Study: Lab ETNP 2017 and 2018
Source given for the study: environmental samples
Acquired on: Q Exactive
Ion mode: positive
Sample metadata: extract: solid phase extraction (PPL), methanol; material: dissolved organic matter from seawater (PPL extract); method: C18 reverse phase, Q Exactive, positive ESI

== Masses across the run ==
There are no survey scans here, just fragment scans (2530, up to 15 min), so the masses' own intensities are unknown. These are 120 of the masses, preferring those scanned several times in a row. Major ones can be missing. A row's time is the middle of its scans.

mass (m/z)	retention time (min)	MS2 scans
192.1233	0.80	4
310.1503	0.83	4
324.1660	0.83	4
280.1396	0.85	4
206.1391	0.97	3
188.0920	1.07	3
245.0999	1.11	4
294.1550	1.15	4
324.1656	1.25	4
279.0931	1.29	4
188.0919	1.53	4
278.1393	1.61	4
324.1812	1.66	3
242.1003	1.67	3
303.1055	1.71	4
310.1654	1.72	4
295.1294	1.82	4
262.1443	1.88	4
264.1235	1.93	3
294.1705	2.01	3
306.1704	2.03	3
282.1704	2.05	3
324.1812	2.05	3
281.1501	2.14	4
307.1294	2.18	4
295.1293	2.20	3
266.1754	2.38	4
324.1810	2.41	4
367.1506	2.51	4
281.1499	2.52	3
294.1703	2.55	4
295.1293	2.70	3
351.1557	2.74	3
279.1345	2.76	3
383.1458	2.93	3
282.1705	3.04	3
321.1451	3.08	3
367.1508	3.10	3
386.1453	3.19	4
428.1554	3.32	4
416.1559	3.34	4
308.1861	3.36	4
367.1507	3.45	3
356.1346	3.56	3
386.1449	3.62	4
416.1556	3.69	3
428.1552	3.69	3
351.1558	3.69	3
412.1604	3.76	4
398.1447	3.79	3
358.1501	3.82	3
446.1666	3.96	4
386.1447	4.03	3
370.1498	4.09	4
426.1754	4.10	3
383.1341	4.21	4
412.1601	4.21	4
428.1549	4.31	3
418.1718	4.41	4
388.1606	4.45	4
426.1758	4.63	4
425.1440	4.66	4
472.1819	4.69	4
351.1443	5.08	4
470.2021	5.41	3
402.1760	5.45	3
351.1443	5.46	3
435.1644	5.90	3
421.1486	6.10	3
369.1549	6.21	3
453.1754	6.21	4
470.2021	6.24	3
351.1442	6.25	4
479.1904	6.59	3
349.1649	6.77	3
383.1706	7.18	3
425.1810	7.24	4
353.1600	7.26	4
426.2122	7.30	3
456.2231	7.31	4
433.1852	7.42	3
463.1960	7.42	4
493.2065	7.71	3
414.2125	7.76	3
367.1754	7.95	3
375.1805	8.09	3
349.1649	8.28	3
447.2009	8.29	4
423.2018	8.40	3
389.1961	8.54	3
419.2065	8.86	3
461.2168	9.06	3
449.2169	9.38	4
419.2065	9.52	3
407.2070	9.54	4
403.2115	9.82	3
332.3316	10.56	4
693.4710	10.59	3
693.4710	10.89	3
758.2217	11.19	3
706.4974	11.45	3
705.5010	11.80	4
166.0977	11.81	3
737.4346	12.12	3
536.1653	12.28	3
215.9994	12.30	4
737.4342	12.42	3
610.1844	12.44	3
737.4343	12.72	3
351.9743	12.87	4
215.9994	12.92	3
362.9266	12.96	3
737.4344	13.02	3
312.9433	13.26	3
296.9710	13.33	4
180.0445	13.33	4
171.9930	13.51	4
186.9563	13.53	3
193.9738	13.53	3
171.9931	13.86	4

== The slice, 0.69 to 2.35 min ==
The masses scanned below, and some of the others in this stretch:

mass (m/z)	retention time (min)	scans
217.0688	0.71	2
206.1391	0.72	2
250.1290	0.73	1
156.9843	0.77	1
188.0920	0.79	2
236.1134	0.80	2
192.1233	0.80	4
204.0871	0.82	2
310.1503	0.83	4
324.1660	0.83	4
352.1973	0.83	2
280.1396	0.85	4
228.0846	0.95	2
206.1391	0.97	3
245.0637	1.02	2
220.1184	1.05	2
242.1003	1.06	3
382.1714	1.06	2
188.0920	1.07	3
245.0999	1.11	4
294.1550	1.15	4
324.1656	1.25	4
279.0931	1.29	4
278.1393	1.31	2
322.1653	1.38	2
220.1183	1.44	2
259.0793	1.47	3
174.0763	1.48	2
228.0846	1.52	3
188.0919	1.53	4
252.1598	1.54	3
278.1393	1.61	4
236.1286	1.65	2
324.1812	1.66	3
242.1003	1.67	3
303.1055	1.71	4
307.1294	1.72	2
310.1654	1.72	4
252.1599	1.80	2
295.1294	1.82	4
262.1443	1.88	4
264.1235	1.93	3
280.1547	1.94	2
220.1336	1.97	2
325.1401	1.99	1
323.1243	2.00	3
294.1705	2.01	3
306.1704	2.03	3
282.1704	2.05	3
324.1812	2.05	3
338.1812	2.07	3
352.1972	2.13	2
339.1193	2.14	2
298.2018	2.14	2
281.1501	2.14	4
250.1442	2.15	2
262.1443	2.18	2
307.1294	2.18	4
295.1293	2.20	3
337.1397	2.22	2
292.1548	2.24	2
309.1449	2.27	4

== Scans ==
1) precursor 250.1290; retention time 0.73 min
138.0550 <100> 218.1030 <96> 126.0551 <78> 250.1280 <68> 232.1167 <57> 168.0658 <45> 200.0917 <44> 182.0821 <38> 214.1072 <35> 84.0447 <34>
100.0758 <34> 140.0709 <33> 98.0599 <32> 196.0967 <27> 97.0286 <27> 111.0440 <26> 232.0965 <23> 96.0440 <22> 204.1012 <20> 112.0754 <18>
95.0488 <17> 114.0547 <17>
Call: Ion C10H20NO6+, likely [M+H]+ of C10H19NO6; structure open. Estimated probability 0.84.
Peak formulas, by exact mass:
m/z 250.1280 C10H20NO6+ precursor
m/z 218.1030 C9H16NO5+ loss of CH4O
m/z 214.1072 C10H16NO4+ loss of 2 H2O
m/z 200.0917 C9H14NO4+
m/z 196.0967 C10H14NO3+ loss of 3 H2O
m/z 182.0821 C9H12NO3+
m/z 168.0658 C8H10NO3+
m/z 140.0709 C7H10NO2+
m/z 138.0550 C7H8NO2+
m/z 126.0551 C6H8NO2+
m/z 114.0547 C5H8NO2+ loss of C5H12O4
m/z 112.0754 C6H10NO+ loss of C4H10O5
m/z 111.0440 C6H7O2+
m/z 100.0758 C5H10NO+ loss of C5H10O5
m/z 98.0599 C5H8NO+ loss of C5H12O5
m/z 97.0286 C5H5O2+
m/z 96.0440 C5H6NO+
m/z 95.0488 C6H7O+
m/z 84.0447 C4H6NO+ loss of C6H14O5

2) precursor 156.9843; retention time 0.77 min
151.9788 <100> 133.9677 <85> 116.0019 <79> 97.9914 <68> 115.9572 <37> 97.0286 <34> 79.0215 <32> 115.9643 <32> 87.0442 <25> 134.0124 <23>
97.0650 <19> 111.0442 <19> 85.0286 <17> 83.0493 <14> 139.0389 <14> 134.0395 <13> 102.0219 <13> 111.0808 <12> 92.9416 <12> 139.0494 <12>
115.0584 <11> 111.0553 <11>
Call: Unassigned.

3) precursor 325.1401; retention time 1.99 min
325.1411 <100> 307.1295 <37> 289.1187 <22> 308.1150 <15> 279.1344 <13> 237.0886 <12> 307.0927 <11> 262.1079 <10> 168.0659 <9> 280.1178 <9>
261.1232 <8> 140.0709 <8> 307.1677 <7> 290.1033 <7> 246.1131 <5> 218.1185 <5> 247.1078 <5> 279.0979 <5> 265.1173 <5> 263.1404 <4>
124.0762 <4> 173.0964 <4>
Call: Composition C15H21N2O6+; not identified further. Estimated probability 0.99.
Peak formulas, by exact mass:
m/z 325.1411 C15H21N2O6+ precursor
m/z 307.1295 C15H19N2O5+ loss of H2O
m/z 290.1033 C15H16NO5+ loss of H2O + NH3
m/z 289.1187 C15H17N2O4+ loss of 2 H2O
m/z 280.1178 C14H18NO5+ loss of CH3NO
m/z 279.1344 C14H19N2O4+ loss of CH2O2
m/z 279.0979 C13H15N2O5+ loss of C2H6O
m/z 263.1404 C14H19N2O3+ loss of CH2O3
m/z 262.1079 C14H16NO4+ loss of CH5NO2
m/z 261.1232 C14H17N2O3+ loss of CH2O2 + H2O
m/z 247.1078 C13H15N2O3+ loss of C2H6O3
m/z 246.1131 C14H16NO3+ loss of CH5NO3
m/z 218.1185 C13H16NO2+ loss of C2H5NO4
m/z 173.0964 C12H13O+ loss of C3H8N2O5
m/z 168.0659 C8H10NO3+ loss of C7H11NO3
m/z 140.0709 C7H10NO2+ loss of C8H11NO4
m/z 124.0762 C7H10NO+

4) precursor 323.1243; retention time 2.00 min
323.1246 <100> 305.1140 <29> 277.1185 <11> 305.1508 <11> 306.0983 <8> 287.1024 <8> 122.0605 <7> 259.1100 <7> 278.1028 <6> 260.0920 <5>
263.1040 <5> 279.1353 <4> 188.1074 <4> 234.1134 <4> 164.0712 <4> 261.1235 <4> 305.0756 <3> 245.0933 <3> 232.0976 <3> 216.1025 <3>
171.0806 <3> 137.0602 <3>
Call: Composition C15H19N2O6+; not identified further. Estimated probability 0.99.
Peak formulas, by exact mass:
m/z 323.1246 C15H19N2O6+ precursor
m/z 306.0983 C15H16NO6+ loss of NH3
m/z 305.1140 C15H17N2O5+ loss of H2O
m/z 287.1024 C15H15N2O4+ loss of 2 H2O
m/z 279.1353 C14H19N2O4+ loss of CO2
m/z 278.1028 C14H16NO5+ loss of CH3NO
m/z 277.1185 C14H17N2O4+ loss of CH2O2
m/z 263.1040 C13H15N2O4+ loss of C2H4O2
m/z 261.1235 C14H17N2O3+ loss of CH2O3
m/z 260.0920 C14H14NO4+ loss of CH5NO2
m/z 245.0933 C13H13N2O3+ loss of C2H6O3
m/z 234.1134 C13H16NO3+ loss of C2H3NO3
m/z 232.0976 C13H14NO3+ loss of C2H5NO3
m/z 216.1025 C13H14NO2+ loss of C2H5NO4
m/z 188.1074 C12H14NO+ loss of C3H5NO5
m/z 171.0806 C12H11O+ loss of C3H8N2O5
m/z 164.0712 C9H10NO2+ loss of C6H9NO4
m/z 137.0602 C8H9O2+ loss of C7H10N2O4
m/z 122.0605 C7H8NO+

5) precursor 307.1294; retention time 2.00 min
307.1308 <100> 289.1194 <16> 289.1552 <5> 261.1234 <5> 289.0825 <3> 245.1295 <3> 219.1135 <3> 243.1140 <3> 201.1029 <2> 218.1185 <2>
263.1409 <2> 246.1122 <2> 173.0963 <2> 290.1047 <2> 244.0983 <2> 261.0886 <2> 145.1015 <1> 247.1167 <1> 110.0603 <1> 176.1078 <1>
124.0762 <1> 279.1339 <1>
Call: Composition C15H19N2O5+; not identified further. Estimated probability 1.00.
Peak formulas, by exact mass:
m/z 307.1308 C15H19N2O5+ precursor
m/z 289.1194 C15H17N2O4+ loss of H2O
m/z 279.1339 C14H19N2O4+ loss of CO
m/z 261.1234 C14H17N2O3+ loss of CH2O2
m/z 246.1122 C14H16NO3+ loss of CH3NO2
m/z 245.1295 C14H17N2O2+ loss of CH2O3
m/z 243.1140 C14H15N2O2+ loss of CH2O2 + H2O
m/z 219.1135 C12H15N2O2+ loss of C3H4O3
m/z 218.1185 C13H16NO2+ loss of C2H3NO3
m/z 201.1029 C12H13N2O+ loss of C3H6O4
m/z 176.1078 C11H14NO+ loss of C4H5NO4
m/z 173.0963 C12H13O+ loss of C3H6N2O4
m/z 145.1015 C11H13+ loss of C4H6N2O5
m/z 124.0762 C7H10NO+ loss of C8H9NO4
m/z 110.0603 C6H8NO+ loss of C9H11NO4

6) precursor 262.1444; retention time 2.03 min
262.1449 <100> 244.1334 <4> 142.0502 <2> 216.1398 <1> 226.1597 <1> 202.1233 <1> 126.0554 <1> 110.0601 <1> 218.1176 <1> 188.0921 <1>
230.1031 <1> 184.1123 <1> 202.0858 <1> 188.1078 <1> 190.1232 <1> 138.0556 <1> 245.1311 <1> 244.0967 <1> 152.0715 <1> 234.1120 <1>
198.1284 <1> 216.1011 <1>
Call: Composition C15H20NO3+; not identified further. Estimated probability 1.00.
Peak formulas, by exact mass:
m/z 262.1449 C15H20NO3+ precursor
m/z 244.1334 C15H18NO2+ loss of H2O
m/z 234.1120 C13H16NO3+ loss of C2H4
m/z 218.1176 C13H16NO2+ loss of C2H4O
m/z 202.1233 C13H16NO+ loss of C2H4O2
m/z 202.0858 C12H12NO2+ loss of C3H8O
m/z 198.1284 C14H16N+ loss of CH2O2 + H2O
m/z 190.1232 C12H16NO+ loss of C3H4O2
m/z 188.1078 C12H14NO+ loss of C3H6O2
m/z 184.1123 C13H14N+ loss of C2H6O3
m/z 152.0715 C8H10NO2+ loss of C7H10O
m/z 142.0502 C6H8NO3+ loss of C9H12
m/z 138.0556 C7H8NO2+ loss of C8H12O
m/z 126.0554 C6H8NO2+ loss of C9H12O
m/z 110.0601 C6H8NO+ loss of C9H12O2

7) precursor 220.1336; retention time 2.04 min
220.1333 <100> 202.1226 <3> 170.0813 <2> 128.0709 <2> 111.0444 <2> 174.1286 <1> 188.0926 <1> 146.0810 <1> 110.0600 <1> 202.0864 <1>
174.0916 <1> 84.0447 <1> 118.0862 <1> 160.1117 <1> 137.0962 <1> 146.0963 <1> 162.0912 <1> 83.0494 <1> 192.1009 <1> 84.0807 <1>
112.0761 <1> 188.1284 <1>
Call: Composition C13H18NO2+; not identified further. Estimated probability 0.91.
Peak formulas, by exact mass:
m/z 220.1333 C13H18NO2+ precursor
m/z 202.1226 C13H16NO+ loss of H2O
m/z 174.1286 C12H16N+ loss of CH2O2
m/z 174.0916 C11H12NO+ loss of C2H6O
m/z 162.0912 C10H12NO+ loss of C3H6O
m/z 160.1117 C11H14N+ loss of C2H4O2
m/z 146.0963 C10H12N+ loss of C3H6O2
m/z 137.0962 C9H13O+ loss of C4H5NO
m/z 128.0709 C6H10NO2+ loss of C7H8
m/z 118.0862 C5H12NO2+ loss of C8H6
m/z 112.0761 C6H10NO+ loss of C7H8O
m/z 111.0444 C6H7O2+ loss of C7H11N
m/z 110.0600 C6H8NO+ loss of C7H10O
m/z 84.0807 C5H10N+ loss of C8H8O2
m/z 84.0447 C4H6NO+ loss of C9H12O
m/z 83.0494 C5H7O+ loss of C8H11NO

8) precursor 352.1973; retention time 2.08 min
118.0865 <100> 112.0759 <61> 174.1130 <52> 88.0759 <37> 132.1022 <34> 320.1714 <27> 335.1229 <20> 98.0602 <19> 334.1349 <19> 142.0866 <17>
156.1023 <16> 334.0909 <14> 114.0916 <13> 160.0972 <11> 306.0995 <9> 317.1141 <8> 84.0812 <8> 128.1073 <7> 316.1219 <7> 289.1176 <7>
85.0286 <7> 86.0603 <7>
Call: Ion C15H30NO8+, likely [M+H]+ of C15H29NO8; structure open. Estimated probability 0.94. Class: Organooxygen compounds.
Peak formulas, by exact mass:
m/z 320.1714 C14H26NO7+ loss of CH4O
m/z 174.1130 C8H16NO3+ loss of C7H14O5
m/z 160.0972 C7H14NO3+ loss of C8H16O5
m/z 156.1023 C8H14NO2+ loss of C7H16O6
m/z 142.0866 C7H12NO2+
m/z 132.1022 C6H14NO2+
m/z 128.1073 C7H14NO+
m/z 118.0865 C5H12NO2+
m/z 114.0916 C6H12NO+
m/z 112.0759 C6H10NO+
m/z 98.0602 C5H8NO+
m/z 88.0759 C4H10NO+
m/z 86.0603 C4H8NO+
m/z 85.0286 C4H5O2+
m/z 84.0812 C5H10N+

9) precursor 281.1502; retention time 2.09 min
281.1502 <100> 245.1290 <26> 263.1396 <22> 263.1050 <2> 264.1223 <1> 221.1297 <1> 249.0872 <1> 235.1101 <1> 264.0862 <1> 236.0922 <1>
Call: Composition C14H21N2O4+; not identified further. Estimated probability 0.99.
Peak formulas, by exact mass:
m/z 281.1502 C14H21N2O4+ precursor
m/z 263.1396 C14H19N2O3+ loss of H2O
m/z 245.1290 C14H17N2O2+ loss of 2 H2O
m/z 221.1297 C12H17N2O2+ loss of C2H4O2
Candidates for C14H20N2O4 [M+H]+, with the chance of each:
NCCCC(NC(Cc1ccccc1)C(=O)O)C(=O)O 16%
2,5-bis(propylamino)terephthalic acid, CCCNc1cc(C(=O)O)c(NCCC)cc1C(=O)O 9%
none of these 75%

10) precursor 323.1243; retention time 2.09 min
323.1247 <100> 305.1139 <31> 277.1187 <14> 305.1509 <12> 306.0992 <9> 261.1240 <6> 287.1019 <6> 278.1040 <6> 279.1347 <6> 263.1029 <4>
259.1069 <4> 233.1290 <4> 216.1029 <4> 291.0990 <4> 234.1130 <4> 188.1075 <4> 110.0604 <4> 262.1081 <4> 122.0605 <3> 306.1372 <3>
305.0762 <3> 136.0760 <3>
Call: Composition C15H19N2O6+; not identified further. Estimated probability 0.99.
Peak formulas, by exact mass:
m/z 323.1247 C15H19N2O6+ precursor
m/z 305.1139 C15H17N2O5+ loss of H2O
m/z 291.0990 C14H15N2O5+ loss of CH4O
m/z 279.1347 C14H19N2O4+ loss of CO2
m/z 277.1187 C14H17N2O4+ loss of CH2O2
m/z 263.1029 C13H15N2O4+ loss of C2H4O2
m/z 262.1081 C14H16NO4+ loss of CH3NO2
m/z 261.1240 C14H17N2O3+ loss of CH2O3
m/z 234.1130 C13H16NO3+ loss of C2H3NO3
m/z 233.1290 C13H17N2O2+ loss of C2H2O4
m/z 216.1029 C13H14NO2+ loss of C2H5NO4
m/z 188.1075 C12H14NO+ loss of C3H5NO5
m/z 136.0760 C8H10NO+ loss of C7H9NO5
m/z 122.0605 C7H8NO+
m/z 110.0604 C6H8NO+

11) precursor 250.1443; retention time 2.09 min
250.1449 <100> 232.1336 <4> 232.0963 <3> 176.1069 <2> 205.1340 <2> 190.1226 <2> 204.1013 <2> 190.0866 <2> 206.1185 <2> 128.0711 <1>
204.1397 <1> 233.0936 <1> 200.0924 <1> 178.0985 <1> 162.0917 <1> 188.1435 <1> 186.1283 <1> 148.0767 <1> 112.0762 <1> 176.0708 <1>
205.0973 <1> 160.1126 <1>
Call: Composition C14H20NO3+; not identified further. Estimated probability 1.00.
Peak formulas, by exact mass:
m/z 250.1449 C14H20NO3+ precursor
m/z 232.1336 C14H18NO2+ loss of H2O
m/z 206.1185 C12H16NO2+ loss of C2H4O
m/z 204.1013 C12H14NO2+ loss of C2H6O
m/z 190.1226 C12H16NO+ loss of C2H4O2
m/z 190.0866 C11H12NO2+ loss of C3H8O
m/z 188.1435 C13H18N+ loss of CH2O3
m/z 186.1283 C13H16N+ loss of CH2O2 + H2O
m/z 178.0985 C11H14O2+•
m/z 176.1069 C11H14NO+ loss of C3H6O2
m/z 176.0708 C10H10NO2+ loss of C4H10O
m/z 162.0917 C10H12NO+ loss of C4H8O2
m/z 160.1126 C11H14N+ loss of C3H6O3
m/z 148.0767 C9H10NO+ loss of C5H10O2
m/z 128.0711 C6H10NO2+ loss of C8H10O
m/z 112.0762 C6H10NO+ loss of C8H10O2

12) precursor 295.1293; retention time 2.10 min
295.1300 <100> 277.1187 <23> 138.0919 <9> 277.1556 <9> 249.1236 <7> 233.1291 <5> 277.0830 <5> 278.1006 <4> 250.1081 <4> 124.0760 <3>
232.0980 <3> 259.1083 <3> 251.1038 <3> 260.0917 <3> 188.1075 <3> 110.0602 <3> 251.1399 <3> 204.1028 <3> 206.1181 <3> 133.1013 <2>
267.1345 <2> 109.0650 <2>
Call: Composition C14H19N2O5+; not identified further. Estimated probability 1.00.
Peak formulas, by exact mass:
m/z 295.1300 C14H19N2O5+ precursor
m/z 277.1187 C14H17N2O4+ loss of H2O
m/z 267.1345 C13H19N2O4+ loss of CO
m/z 260.0917 C14H14NO4+ loss of H2O + NH3
m/z 259.1083 C14H15N2O3+ loss of 2 H2O
m/z 251.1399 C13H19N2O3+ loss of CO2
m/z 251.1038 C12H15N2O4+ loss of C2H4O
m/z 250.1081 C13H16NO4+ loss of CH3NO
m/z 249.1236 C13H17N2O3+ loss of CH2O2
m/z 233.1291 C13H17N2O2+ loss of CH2O3
m/z 232.0980 C13H14NO3+ loss of CH5NO2
m/z 206.1181 C12H16NO2+ loss of C2H3NO3
m/z 204.1028 C12H14NO2+ loss of C2H5NO3
m/z 188.1075 C12H14NO+ loss of C2H5NO4
m/z 138.0919 C8H12NO+ loss of C6H7NO4
m/z 133.1013 C10H13+ loss of C4H6N2O5
m/z 124.0760 C7H10NO+ loss of C7H9NO4
m/z 110.0602 C6H8NO+ loss of C8H11NO4
m/z 109.0650 C7H9O+ loss of C7H10N2O4

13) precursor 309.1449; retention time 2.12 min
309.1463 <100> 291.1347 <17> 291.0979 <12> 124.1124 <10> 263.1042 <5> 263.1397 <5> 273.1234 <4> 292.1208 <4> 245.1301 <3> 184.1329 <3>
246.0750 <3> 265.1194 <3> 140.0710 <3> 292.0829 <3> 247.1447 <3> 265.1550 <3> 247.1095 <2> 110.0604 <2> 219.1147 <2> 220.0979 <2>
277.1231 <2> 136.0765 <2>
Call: Composition C15H21N2O5+; not identified further. Estimated probability 0.99.
Peak formulas, by exact mass:
m/z 309.1463 C15H21N2O5+ precursor
m/z 291.1347 C15H19N2O4+ loss of H2O
m/z 273.1234 C15H17N2O3+ loss of 2 H2O
m/z 265.1550 C14H21N2O3+ loss of CO2
m/z 265.1194 C13H17N2O4+ loss of C2H4O
m/z 263.1397 C14H19N2O3+ loss of CH2O2
m/z 247.1447 C14H19N2O2+ loss of CH2O3
m/z 220.0979 C12H14NO3+ loss of C3H7NO2
m/z 184.1329 C10H18NO2+ loss of C5H3NO3
m/z 140.0710 C7H10NO2+ loss of C8H11NO3
m/z 136.0765 C8H10NO+ loss of C7H11NO4
m/z 124.1124 C8H14N+ loss of C7H7NO5
m/z 110.0604 C6H8NO+ loss of C9H13NO4

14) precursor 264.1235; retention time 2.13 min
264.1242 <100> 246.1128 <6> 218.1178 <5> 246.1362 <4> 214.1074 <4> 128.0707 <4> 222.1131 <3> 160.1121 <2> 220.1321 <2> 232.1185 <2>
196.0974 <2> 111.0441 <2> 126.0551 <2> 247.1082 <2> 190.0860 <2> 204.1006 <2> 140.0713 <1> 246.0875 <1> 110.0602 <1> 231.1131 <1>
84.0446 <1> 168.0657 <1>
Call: Composition C14H18NO4+; not identified further. Estimated probability 1.00.
Peak formulas, by exact mass:
m/z 264.1242 C14H18NO4+ precursor
m/z 246.1128 C14H16NO3+ loss of H2O
m/z 222.1131 C12H16NO3+ loss of C2H2O
m/z 218.1178 C13H16NO2+ loss of CH2O2
m/z 214.1074 C10H16NO4+ loss of C4H2
m/z 196.0974 C10H14NO3+ loss of C4H4O
m/z 190.0860 C11H12NO2+ loss of C3H6O2
m/z 168.0657 C8H10NO3+ loss of C6H8O
m/z 160.1121 C11H14N+ loss of C3H4O4
m/z 140.0713 C7H10NO2+ loss of C7H8O2
m/z 128.0707 C6H10NO2+ loss of C8H8O2
m/z 126.0551 C6H8NO2+ loss of C8H10O2
m/z 111.0441 C6H7O2+ loss of C8H11NO2
m/z 110.0602 C6H8NO+ loss of C8H10O3
m/z 84.0446 C4H6NO+ loss of C10H12O3

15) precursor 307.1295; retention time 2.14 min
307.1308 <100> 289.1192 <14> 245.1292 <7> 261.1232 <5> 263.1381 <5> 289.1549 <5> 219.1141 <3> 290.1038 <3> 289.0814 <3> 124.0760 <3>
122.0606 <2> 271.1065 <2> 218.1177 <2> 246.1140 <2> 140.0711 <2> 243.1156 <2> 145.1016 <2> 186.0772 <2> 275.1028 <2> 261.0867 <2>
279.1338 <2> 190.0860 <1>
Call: Composition C15H19N2O5+; not identified further. Estimated probability 1.00.
Peak formulas, by exact mass:
m/z 307.1308 C15H19N2O5+ precursor
m/z 289.1192 C15H17N2O4+ loss of H2O
m/z 279.1338 C14H19N2O4+ loss of CO
m/z 275.1028 C14H15N2O4+ loss of CH4O
m/z 261.1232 C14H17N2O3+ loss of CH2O2
m/z 261.0867 C13H13N2O4+ loss of C2H6O
m/z 245.1292 C14H17N2O2+ loss of CH2O3
m/z 219.1141 C12H15N2O2+ loss of C3H4O3
m/z 218.1177 C13H16NO2+ loss of C2H3NO3
m/z 190.0860 C11H12NO2+ loss of C4H7NO3
m/z 186.0772 C8H12NO4+ loss of C7H7NO
m/z 145.1016 C11H13+ loss of C4H6N2O5
m/z 140.0711 C7H10NO2+ loss of C8H9NO3
m/z 124.0760 C7H10NO+ loss of C8H9NO4
m/z 122.0606 C7H8NO+ loss of C8H11NO4

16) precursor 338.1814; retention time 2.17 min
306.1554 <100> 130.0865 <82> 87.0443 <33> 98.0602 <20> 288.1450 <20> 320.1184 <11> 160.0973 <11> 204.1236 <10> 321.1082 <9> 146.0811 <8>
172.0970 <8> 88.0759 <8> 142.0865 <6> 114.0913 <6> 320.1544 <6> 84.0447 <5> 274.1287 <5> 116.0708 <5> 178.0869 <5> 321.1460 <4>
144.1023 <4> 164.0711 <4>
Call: Ion C14H28NO8+, likely [M+H]+ of C14H27NO8; structure open. Estimated probability 0.98. Class: Organooxygen compounds.
Peak formulas, by exact mass:
m/z 306.1554 C13H24NO7+ loss of CH4O
m/z 288.1450 C13H22NO6+
m/z 274.1287 C12H20NO6+
m/z 204.1236 C9H18NO4+ loss of C5H10O4
m/z 178.0869 C10H12NO2+
m/z 172.0970 C8H14NO3+ loss of C6H14O5
m/z 164.0711 C9H10NO2+
m/z 160.0973 C7H14NO3+ loss of C7H14O5
m/z 146.0811 C6H12NO3+ loss of C8H16O5
m/z 144.1023 C7H14NO2+ loss of C7H14O6
m/z 142.0865 C7H12NO2+ loss of C7H16O6
m/z 130.0865 C6H12NO2+
m/z 116.0708 C5H10NO2+
m/z 114.0913 C6H12NO+
m/z 98.0602 C5H8NO+
m/z 88.0759 C4H10NO+
m/z 87.0443 C4H7O2+
m/z 84.0447 C4H6NO+

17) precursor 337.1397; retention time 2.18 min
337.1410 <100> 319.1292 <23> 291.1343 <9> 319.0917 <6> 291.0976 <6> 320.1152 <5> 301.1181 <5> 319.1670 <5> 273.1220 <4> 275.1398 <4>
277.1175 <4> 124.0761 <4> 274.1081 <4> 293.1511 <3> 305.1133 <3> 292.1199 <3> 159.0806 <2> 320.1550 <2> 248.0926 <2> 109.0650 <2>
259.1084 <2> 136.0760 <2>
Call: Best ion formula, uncertain: C16H21N2O6+. Estimated probability 0.85.
Peak formulas, by exact mass:
m/z 337.1410 C16H21N2O6+ precursor
m/z 319.1292 C16H19N2O5+ loss of H2O
m/z 305.1133 C15H17N2O5+ loss of CH4O
m/z 301.1181 C16H17N2O4+ loss of 2 H2O
m/z 293.1511 C15H21N2O4+ loss of CO2
m/z 291.1343 C15H19N2O4+ loss of CH2O2
m/z 291.0976 C14H15N2O5+ loss of C2H6O
m/z 275.1398 C15H19N2O3+ loss of CH2O3
m/z 274.1081 C15H16NO4+ loss of CH5NO2
m/z 273.1220 C12H19NO6+•
m/z 259.1084 C14H15N2O3+ loss of C2H6O3
m/z 248.0926 C13H14NO4+ loss of C3H7NO2
m/z 159.0806 C11H11O+ loss of C5H10N2O5
m/z 136.0760 C8H10NO+
m/z 124.0761 C7H10NO+
m/z 109.0650 C7H9O+

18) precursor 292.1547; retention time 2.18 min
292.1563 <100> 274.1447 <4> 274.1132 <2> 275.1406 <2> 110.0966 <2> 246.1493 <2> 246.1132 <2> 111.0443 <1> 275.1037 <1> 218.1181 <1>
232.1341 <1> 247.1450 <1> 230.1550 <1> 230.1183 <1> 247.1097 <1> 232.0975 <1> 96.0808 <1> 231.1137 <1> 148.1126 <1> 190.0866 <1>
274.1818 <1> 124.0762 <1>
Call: Composition C16H22NO4+; not identified further. Estimated probability 0.98.
Peak formulas, by exact mass:
m/z 292.1563 C16H22NO4+ precursor
m/z 274.1447 C16H20NO3+ loss of H2O
m/z 246.1493 C15H20NO2+ loss of CH2O2
m/z 246.1132 C14H16NO3+ loss of C2H6O
m/z 232.1341 C14H18NO2+ loss of C2H4O2
m/z 232.0975 C13H14NO3+ loss of C3H8O
m/z 230.1550 C15H20NO+ loss of CH2O3
m/z 230.1183 C14H16NO2+ loss of C2H6O2
m/z 218.1181 C13H16NO2+ loss of C3H6O2
m/z 190.0866 C11H12NO2+ loss of C5H10O2
m/z 148.1126 C10H14N+ loss of C6H8O4
m/z 124.0762 C7H10NO+ loss of C9H12O3
m/z 111.0443 C6H7O2+ loss of C10H15NO2
m/z 110.0966 C7H12N+ loss of C9H10O4
m/z 96.0808 C6H10N+ loss of C10H12O4
Candidates for C16H21NO4 [M+H]+, with the chance of each:
4-cyano-4-(3,4-dimethoxyphenyl)-5-methylhexanoic acid, COc1ccc(C(C#N)(CCC(=O)O)C(C)C)cc1OC 13%
COc1ccc2c(c1)CCCN2C(=O)CC(C)CC(=O)O 3%
none of these 84%

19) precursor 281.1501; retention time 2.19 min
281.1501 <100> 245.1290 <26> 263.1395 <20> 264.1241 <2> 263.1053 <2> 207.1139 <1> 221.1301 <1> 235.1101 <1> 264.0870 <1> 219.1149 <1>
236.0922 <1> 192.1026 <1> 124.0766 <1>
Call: Composition C14H21N2O4+; not identified further. Estimated probability 0.99.
Peak formulas, by exact mass:
m/z 281.1501 C14H21N2O4+ precursor
m/z 264.1241 C14H18NO4+ loss of NH3
m/z 263.1395 C14H19N2O3+ loss of H2O
m/z 245.1290 C14H17N2O2+ loss of 2 H2O
Candidates for C14H20N2O4 [M+H]+, with the chance of each:
NCCCC(NC(Cc1ccccc1)C(=O)O)C(=O)O 16%
2,5-bis(propylamino)terephthalic acid, CCCNc1cc(C(=O)O)c(NCCC)cc1C(=O)O 9%
none of these 75%

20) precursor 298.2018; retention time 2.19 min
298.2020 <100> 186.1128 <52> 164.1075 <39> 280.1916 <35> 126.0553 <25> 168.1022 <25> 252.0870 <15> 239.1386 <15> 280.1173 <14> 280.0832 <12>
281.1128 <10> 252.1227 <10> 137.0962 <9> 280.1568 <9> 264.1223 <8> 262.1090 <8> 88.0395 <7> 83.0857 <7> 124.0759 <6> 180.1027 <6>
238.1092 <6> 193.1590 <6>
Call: Composition C16H28NO4+; not identified further. Estimated probability 1.00.
Peak formulas, by exact mass:
m/z 298.2020 C16H28NO4+ precursor
m/z 280.1916 C16H26NO3+ loss of H2O
m/z 193.1590 C13H21O+ loss of C3H7NO3
m/z 186.1128 C9H16NO3+ loss of C7H12O
m/z 180.1027 C10H14NO2+ loss of C6H14O2
m/z 168.1022 C9H14NO2+ loss of C7H14O2
m/z 164.1075 C10H14NO+ loss of C6H14O3
m/z 137.0962 C9H13O+ loss of C7H15NO3
m/z 126.0553 C6H8NO2+ loss of C10H20O2
m/z 124.0759 C7H10NO+ loss of C9H18O3
m/z 88.0395 C3H6NO2+
m/z 83.0857 C6H11+

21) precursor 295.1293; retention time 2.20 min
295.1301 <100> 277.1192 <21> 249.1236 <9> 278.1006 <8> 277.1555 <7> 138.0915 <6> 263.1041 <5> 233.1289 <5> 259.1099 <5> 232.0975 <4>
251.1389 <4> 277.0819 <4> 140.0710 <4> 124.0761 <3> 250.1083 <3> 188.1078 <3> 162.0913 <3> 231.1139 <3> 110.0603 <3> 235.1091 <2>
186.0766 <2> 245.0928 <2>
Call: Composition C14H19N2O5+; not identified further. Estimated probability 1.00.
Peak formulas, by exact mass:
m/z 295.1301 C14H19N2O5+ precursor
m/z 277.1192 C14H17N2O4+ loss of H2O
m/z 251.1389 C13H19N2O3+ loss of CO2
m/z 250.1083 C13H16NO4+ loss of CH3NO
m/z 249.1236 C13H17N2O3+ loss of CH2O2
m/z 245.0928 C13H13N2O3+
m/z 235.1091 C12H15N2O3+ loss of C2H4O2
m/z 233.1289 C13H17N2O2+ loss of CH2O3
m/z 232.0975 C13H14NO3+ loss of CH5NO2
m/z 231.1139 C13H15N2O2+ loss of CH2O2 + H2O
m/z 188.1078 C12H14NO+ loss of C2H5NO4
m/z 186.0766 C8H12NO4+ loss of C6H7NO
m/z 162.0913 C10H12NO+ loss of C4H7NO4
m/z 140.0710 C7H10NO2+ loss of C7H9NO3
m/z 138.0915 C8H12NO+ loss of C6H7NO4
m/z 124.0761 C7H10NO+ loss of C7H9NO4
m/z 110.0603 C6H8NO+ loss of C8H11NO4

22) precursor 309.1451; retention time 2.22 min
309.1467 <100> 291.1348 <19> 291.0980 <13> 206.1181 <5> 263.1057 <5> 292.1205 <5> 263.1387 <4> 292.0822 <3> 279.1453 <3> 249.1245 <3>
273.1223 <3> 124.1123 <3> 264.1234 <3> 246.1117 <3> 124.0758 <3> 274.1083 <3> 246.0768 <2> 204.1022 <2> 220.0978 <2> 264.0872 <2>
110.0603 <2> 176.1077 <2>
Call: Composition C15H21N2O5+; not identified further. Estimated probability 0.99.
Peak formulas, by exact mass:
m/z 309.1467 C15H21N2O5+ precursor
m/z 291.1348 C15H19N2O4+ loss of H2O
m/z 274.1083 C15H16NO4+ loss of H2O + NH3
m/z 264.1234 C14H18NO4+ loss of CH3NO
m/z 264.0872 C13H14NO5+ loss of C2H7N
m/z 263.1387 C14H19N2O3+ loss of CH2O2
m/z 249.1245 C13H17N2O3+ loss of C2H4O2
m/z 246.0768 C13H12NO4+
m/z 220.0978 C12H14NO3+ loss of C3H7NO2
m/z 206.1181 C12H16NO2+ loss of C3H5NO3
m/z 204.1022 C12H14NO2+ loss of C3H7NO3
m/z 176.1077 C11H14NO+ loss of C4H7NO4
m/z 124.1123 C8H14N+ loss of C7H7NO5
m/z 124.0758 C7H10NO+ loss of C8H11NO4
m/z 110.0603 C6H8NO+ loss of C9H13NO4

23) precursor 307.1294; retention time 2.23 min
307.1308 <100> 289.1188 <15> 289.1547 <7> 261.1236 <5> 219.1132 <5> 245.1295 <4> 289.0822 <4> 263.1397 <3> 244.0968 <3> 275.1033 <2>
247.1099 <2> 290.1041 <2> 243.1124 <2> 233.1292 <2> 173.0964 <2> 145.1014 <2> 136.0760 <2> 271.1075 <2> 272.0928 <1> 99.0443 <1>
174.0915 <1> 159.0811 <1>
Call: Composition C15H19N2O5+; not identified further. Estimated probability 0.99.
Peak formulas, by exact mass:
m/z 307.1308 C15H19N2O5+ precursor
m/z 289.1188 C15H17N2O4+ loss of H2O
m/z 275.1033 C14H15N2O4+ loss of CH4O
m/z 272.0928 C15H14NO4+ loss of H2O + NH3
m/z 271.1075 C15H15N2O3+ loss of 2 H2O
m/z 263.1397 C14H19N2O3+ loss of CO2
m/z 261.1236 C14H17N2O3+ loss of CH2O2
m/z 245.1295 C14H17N2O2+ loss of CH2O3
m/z 244.0968 C14H14NO3+ loss of CH5NO2
m/z 243.1124 C14H15N2O2+ loss of CH2O2 + H2O
m/z 233.1292 C13H17N2O2+ loss of C2H2O3
m/z 219.1132 C12H15N2O2+ loss of C3H4O3
m/z 174.0915 C11H12NO+ loss of C4H7NO4
m/z 173.0964 C12H13O+ loss of C3H6N2O4
m/z 159.0811 C11H11O+ loss of C4H8N2O4
m/z 145.1014 C11H13+ loss of C4H6N2O5
m/z 136.0760 C8H10NO+ loss of C7H9NO4
m/z 99.0443 C5H7O2+

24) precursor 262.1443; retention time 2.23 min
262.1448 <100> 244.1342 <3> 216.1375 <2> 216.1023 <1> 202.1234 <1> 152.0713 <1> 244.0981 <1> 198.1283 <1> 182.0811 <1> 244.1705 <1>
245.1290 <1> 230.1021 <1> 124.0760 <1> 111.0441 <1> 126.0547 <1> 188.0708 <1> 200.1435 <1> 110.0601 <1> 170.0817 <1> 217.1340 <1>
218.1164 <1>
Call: Composition C15H20NO3+; not identified further. Estimated probability 1.00.
Peak formulas, by exact mass:
m/z 262.1448 C15H20NO3+ precursor
m/z 244.1342 C15H18NO2+ loss of H2O
m/z 216.1023 C13H14NO2+ loss of C2H6O
m/z 202.1234 C13H16NO+ loss of C2H4O2
m/z 200.1435 C14H18N+ loss of CH2O3
m/z 198.1283 C14H16N+ loss of CH2O2 + H2O
m/z 188.0708 C11H10NO2+ loss of C4H10O
m/z 182.0811 C9H12NO3+ loss of C6H8
m/z 170.0817 C8H12NO3+ loss of C7H8
m/z 152.0713 C8H10NO2+ loss of C7H10O
m/z 126.0547 C6H8NO2+ loss of C9H12O
m/z 124.0760 C7H10NO+ loss of C8H10O2
m/z 111.0441 C6H7O2+ loss of C9H13NO
m/z 110.0601 C6H8NO+ loss of C9H12O2

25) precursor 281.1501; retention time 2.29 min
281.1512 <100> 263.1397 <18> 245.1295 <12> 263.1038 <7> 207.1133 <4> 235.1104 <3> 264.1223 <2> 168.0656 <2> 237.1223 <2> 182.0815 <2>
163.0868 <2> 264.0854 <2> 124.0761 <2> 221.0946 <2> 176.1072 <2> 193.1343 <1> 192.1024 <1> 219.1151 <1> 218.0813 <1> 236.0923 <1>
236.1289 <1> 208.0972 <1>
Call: Composition C14H21N2O4+; not identified further. Estimated probability 0.99.
Peak formulas, by exact mass:
m/z 281.1512 C14H21N2O4+ precursor
m/z 263.1397 C14H19N2O3+ loss of H2O
m/z 245.1295 C14H17N2O2+ loss of 2 H2O
m/z 236.1289 C13H18NO3+ loss of CH3NO
m/z 236.0923 C12H14NO4+ loss of C2H7N
m/z 218.0813 C12H12NO3+
m/z 208.0972 C11H14NO3+ loss of C3H7NO
m/z 207.1133 C11H15N2O2+ loss of C3H6O2
m/z 193.1343 C11H17N2O+ loss of C3H4O3
m/z 192.1024 C11H14NO2+ loss of C3H7NO2
m/z 182.0815 C9H12NO3+ loss of C5H9NO
m/z 176.1072 C11H14NO+ loss of C3H7NO3
m/z 168.0656 C8H10NO3+ loss of C6H11NO
m/z 163.0868 C9H11N2O+ loss of C5H10O3
m/z 124.0761 C7H10NO+ loss of C7H11NO3
Candidates for C14H20N2O4 [M+H]+, with the chance of each:
NCCCC(NC(Cc1ccccc1)C(=O)O)C(=O)O 15%
2,5-bis(propylamino)terephthalic acid, CCCNc1cc(C(=O)O)c(NCCC)cc1C(=O)O 9%
none of these 76%

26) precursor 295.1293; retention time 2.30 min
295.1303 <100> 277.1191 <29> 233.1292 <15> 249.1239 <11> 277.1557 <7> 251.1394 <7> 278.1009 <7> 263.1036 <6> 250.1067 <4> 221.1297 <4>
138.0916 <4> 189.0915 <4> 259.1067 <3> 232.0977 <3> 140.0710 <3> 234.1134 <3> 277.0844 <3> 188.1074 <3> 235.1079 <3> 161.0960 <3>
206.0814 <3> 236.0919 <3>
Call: Composition C14H19N2O5+; not identified further. Estimated probability 1.00.
Peak formulas, by exact mass:
m/z 295.1303 C14H19N2O5+ precursor
m/z 277.1191 C14H17N2O4+ loss of H2O
m/z 263.1036 C13H15N2O4+ loss of CH4O
m/z 251.1394 C13H19N2O3+ loss of CO2
m/z 249.1239 C13H17N2O3+ loss of CH2O2
m/z 236.0919 C12H14NO4+ loss of C2H5NO
m/z 235.1079 C12H15N2O3+ loss of C2H4O2
m/z 234.1134 C13H16NO3+ loss of CH3NO2
m/z 233.1292 C13H17N2O2+ loss of CH2O3
m/z 232.0977 C13H14NO3+ loss of CH5NO2
m/z 221.1297 C12H17N2O2+ loss of C2H2O3
m/z 206.0814 C11H12NO3+ loss of C3H7NO2
m/z 189.0915 C12H13O2+ loss of C2H6N2O3
m/z 188.1074 C12H14NO+ loss of C2H5NO4
m/z 161.0960 C11H13O+ loss of C3H6N2O4
m/z 140.0710 C7H10NO2+ loss of C7H9NO3
m/z 138.0916 C8H12NO+ loss of C6H7NO4

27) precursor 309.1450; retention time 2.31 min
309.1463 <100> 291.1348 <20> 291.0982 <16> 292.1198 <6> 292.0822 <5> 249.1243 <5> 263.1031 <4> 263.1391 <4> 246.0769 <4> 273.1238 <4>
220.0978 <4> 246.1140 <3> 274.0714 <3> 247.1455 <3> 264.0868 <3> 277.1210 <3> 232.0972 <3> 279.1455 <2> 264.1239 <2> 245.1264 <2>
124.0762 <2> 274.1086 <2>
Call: Composition C15H21N2O5+; not identified further. Estimated probability 0.99.
Peak formulas, by exact mass:
m/z 309.1463 C15H21N2O5+ precursor
m/z 291.1348 C15H19N2O4+ loss of H2O
m/z 274.1086 C15H16NO4+ loss of H2O + NH3
m/z 273.1238 C15H17N2O3+ loss of 2 H2O
m/z 264.1239 C14H18NO4+ loss of CH3NO
m/z 264.0868 C13H14NO5+ loss of C2H7N
m/z 263.1391 C14H19N2O3+ loss of CH2O2
m/z 263.1031 C13H15N2O4+ loss of C2H6O
m/z 249.1243 C13H17N2O3+ loss of C2H4O2
m/z 247.1455 C14H19N2O2+ loss of CH2O3
m/z 246.0769 C13H12NO4+
m/z 232.0972 C13H14NO3+ loss of C2H7NO2
m/z 220.0978 C12H14NO3+ loss of C3H7NO2
m/z 124.0762 C7H10NO+ loss of C8H11NO4

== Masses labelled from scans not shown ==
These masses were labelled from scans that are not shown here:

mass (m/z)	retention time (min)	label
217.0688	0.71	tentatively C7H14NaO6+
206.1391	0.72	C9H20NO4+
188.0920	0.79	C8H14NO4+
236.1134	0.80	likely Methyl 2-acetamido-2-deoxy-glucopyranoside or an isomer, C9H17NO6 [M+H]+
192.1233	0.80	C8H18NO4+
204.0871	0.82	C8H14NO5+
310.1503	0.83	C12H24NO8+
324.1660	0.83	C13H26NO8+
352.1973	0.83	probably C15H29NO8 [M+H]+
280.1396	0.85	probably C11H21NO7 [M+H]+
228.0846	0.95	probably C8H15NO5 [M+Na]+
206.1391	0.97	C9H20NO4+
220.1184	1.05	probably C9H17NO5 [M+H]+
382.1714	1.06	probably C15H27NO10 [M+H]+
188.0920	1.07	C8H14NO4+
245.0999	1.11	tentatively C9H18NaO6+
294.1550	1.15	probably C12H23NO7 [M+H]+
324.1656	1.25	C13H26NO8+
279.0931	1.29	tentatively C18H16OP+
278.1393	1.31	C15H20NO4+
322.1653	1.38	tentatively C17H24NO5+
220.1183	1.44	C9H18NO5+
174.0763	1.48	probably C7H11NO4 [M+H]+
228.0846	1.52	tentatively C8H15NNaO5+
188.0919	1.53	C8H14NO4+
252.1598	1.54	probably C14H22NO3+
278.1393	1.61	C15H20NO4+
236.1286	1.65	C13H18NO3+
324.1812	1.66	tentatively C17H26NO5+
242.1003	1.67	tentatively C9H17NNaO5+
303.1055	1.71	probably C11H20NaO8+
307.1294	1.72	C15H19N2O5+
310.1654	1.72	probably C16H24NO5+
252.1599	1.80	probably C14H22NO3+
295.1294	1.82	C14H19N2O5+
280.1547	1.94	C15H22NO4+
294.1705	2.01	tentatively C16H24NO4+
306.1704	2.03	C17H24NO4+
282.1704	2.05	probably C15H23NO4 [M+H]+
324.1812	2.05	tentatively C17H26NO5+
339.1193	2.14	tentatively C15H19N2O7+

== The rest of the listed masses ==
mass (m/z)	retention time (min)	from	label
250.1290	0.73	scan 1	probably C10H19NO6 [M+H]+
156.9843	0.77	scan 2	not assigned
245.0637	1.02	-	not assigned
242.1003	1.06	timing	probably [M+Na]+ of the molecule that gives 220.1184 (C9H17NO5)
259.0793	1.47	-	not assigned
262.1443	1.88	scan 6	C15H20NO3+
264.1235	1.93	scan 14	C14H18NO4+
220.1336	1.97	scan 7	C13H18NO2+
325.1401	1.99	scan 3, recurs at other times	C15H21N2O6+ (perhaps background, or a peak's tail)
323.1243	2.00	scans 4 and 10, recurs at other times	C15H19N2O6+ (perhaps background, or a peak's tail)
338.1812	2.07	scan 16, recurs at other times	probably C14H27NO8 [M+H]+ (perhaps background, or a peak's tail)
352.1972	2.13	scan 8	probably C15H29NO8 [M+H]+
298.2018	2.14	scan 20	C16H28NO4+
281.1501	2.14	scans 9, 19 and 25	C14H21N2O4+
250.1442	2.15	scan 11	C14H20NO3+
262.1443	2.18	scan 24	C15H20NO3+
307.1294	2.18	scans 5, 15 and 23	C15H19N2O5+
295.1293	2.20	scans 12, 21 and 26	C14H19N2O5+
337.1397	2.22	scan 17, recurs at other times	tentatively C16H21N2O6+ (perhaps background, or a peak's tail)
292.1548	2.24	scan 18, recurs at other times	C16H22NO4+ (perhaps background, or a peak's tail)
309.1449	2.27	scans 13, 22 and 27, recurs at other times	C15H21N2O5+ (perhaps background, or a peak's tail)

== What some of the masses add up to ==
- At 1.05 min, 2 masses probably come from one molecule, C9H17NO5: 220.1184 [M+H]+ and 242.1003 [M+Na]+.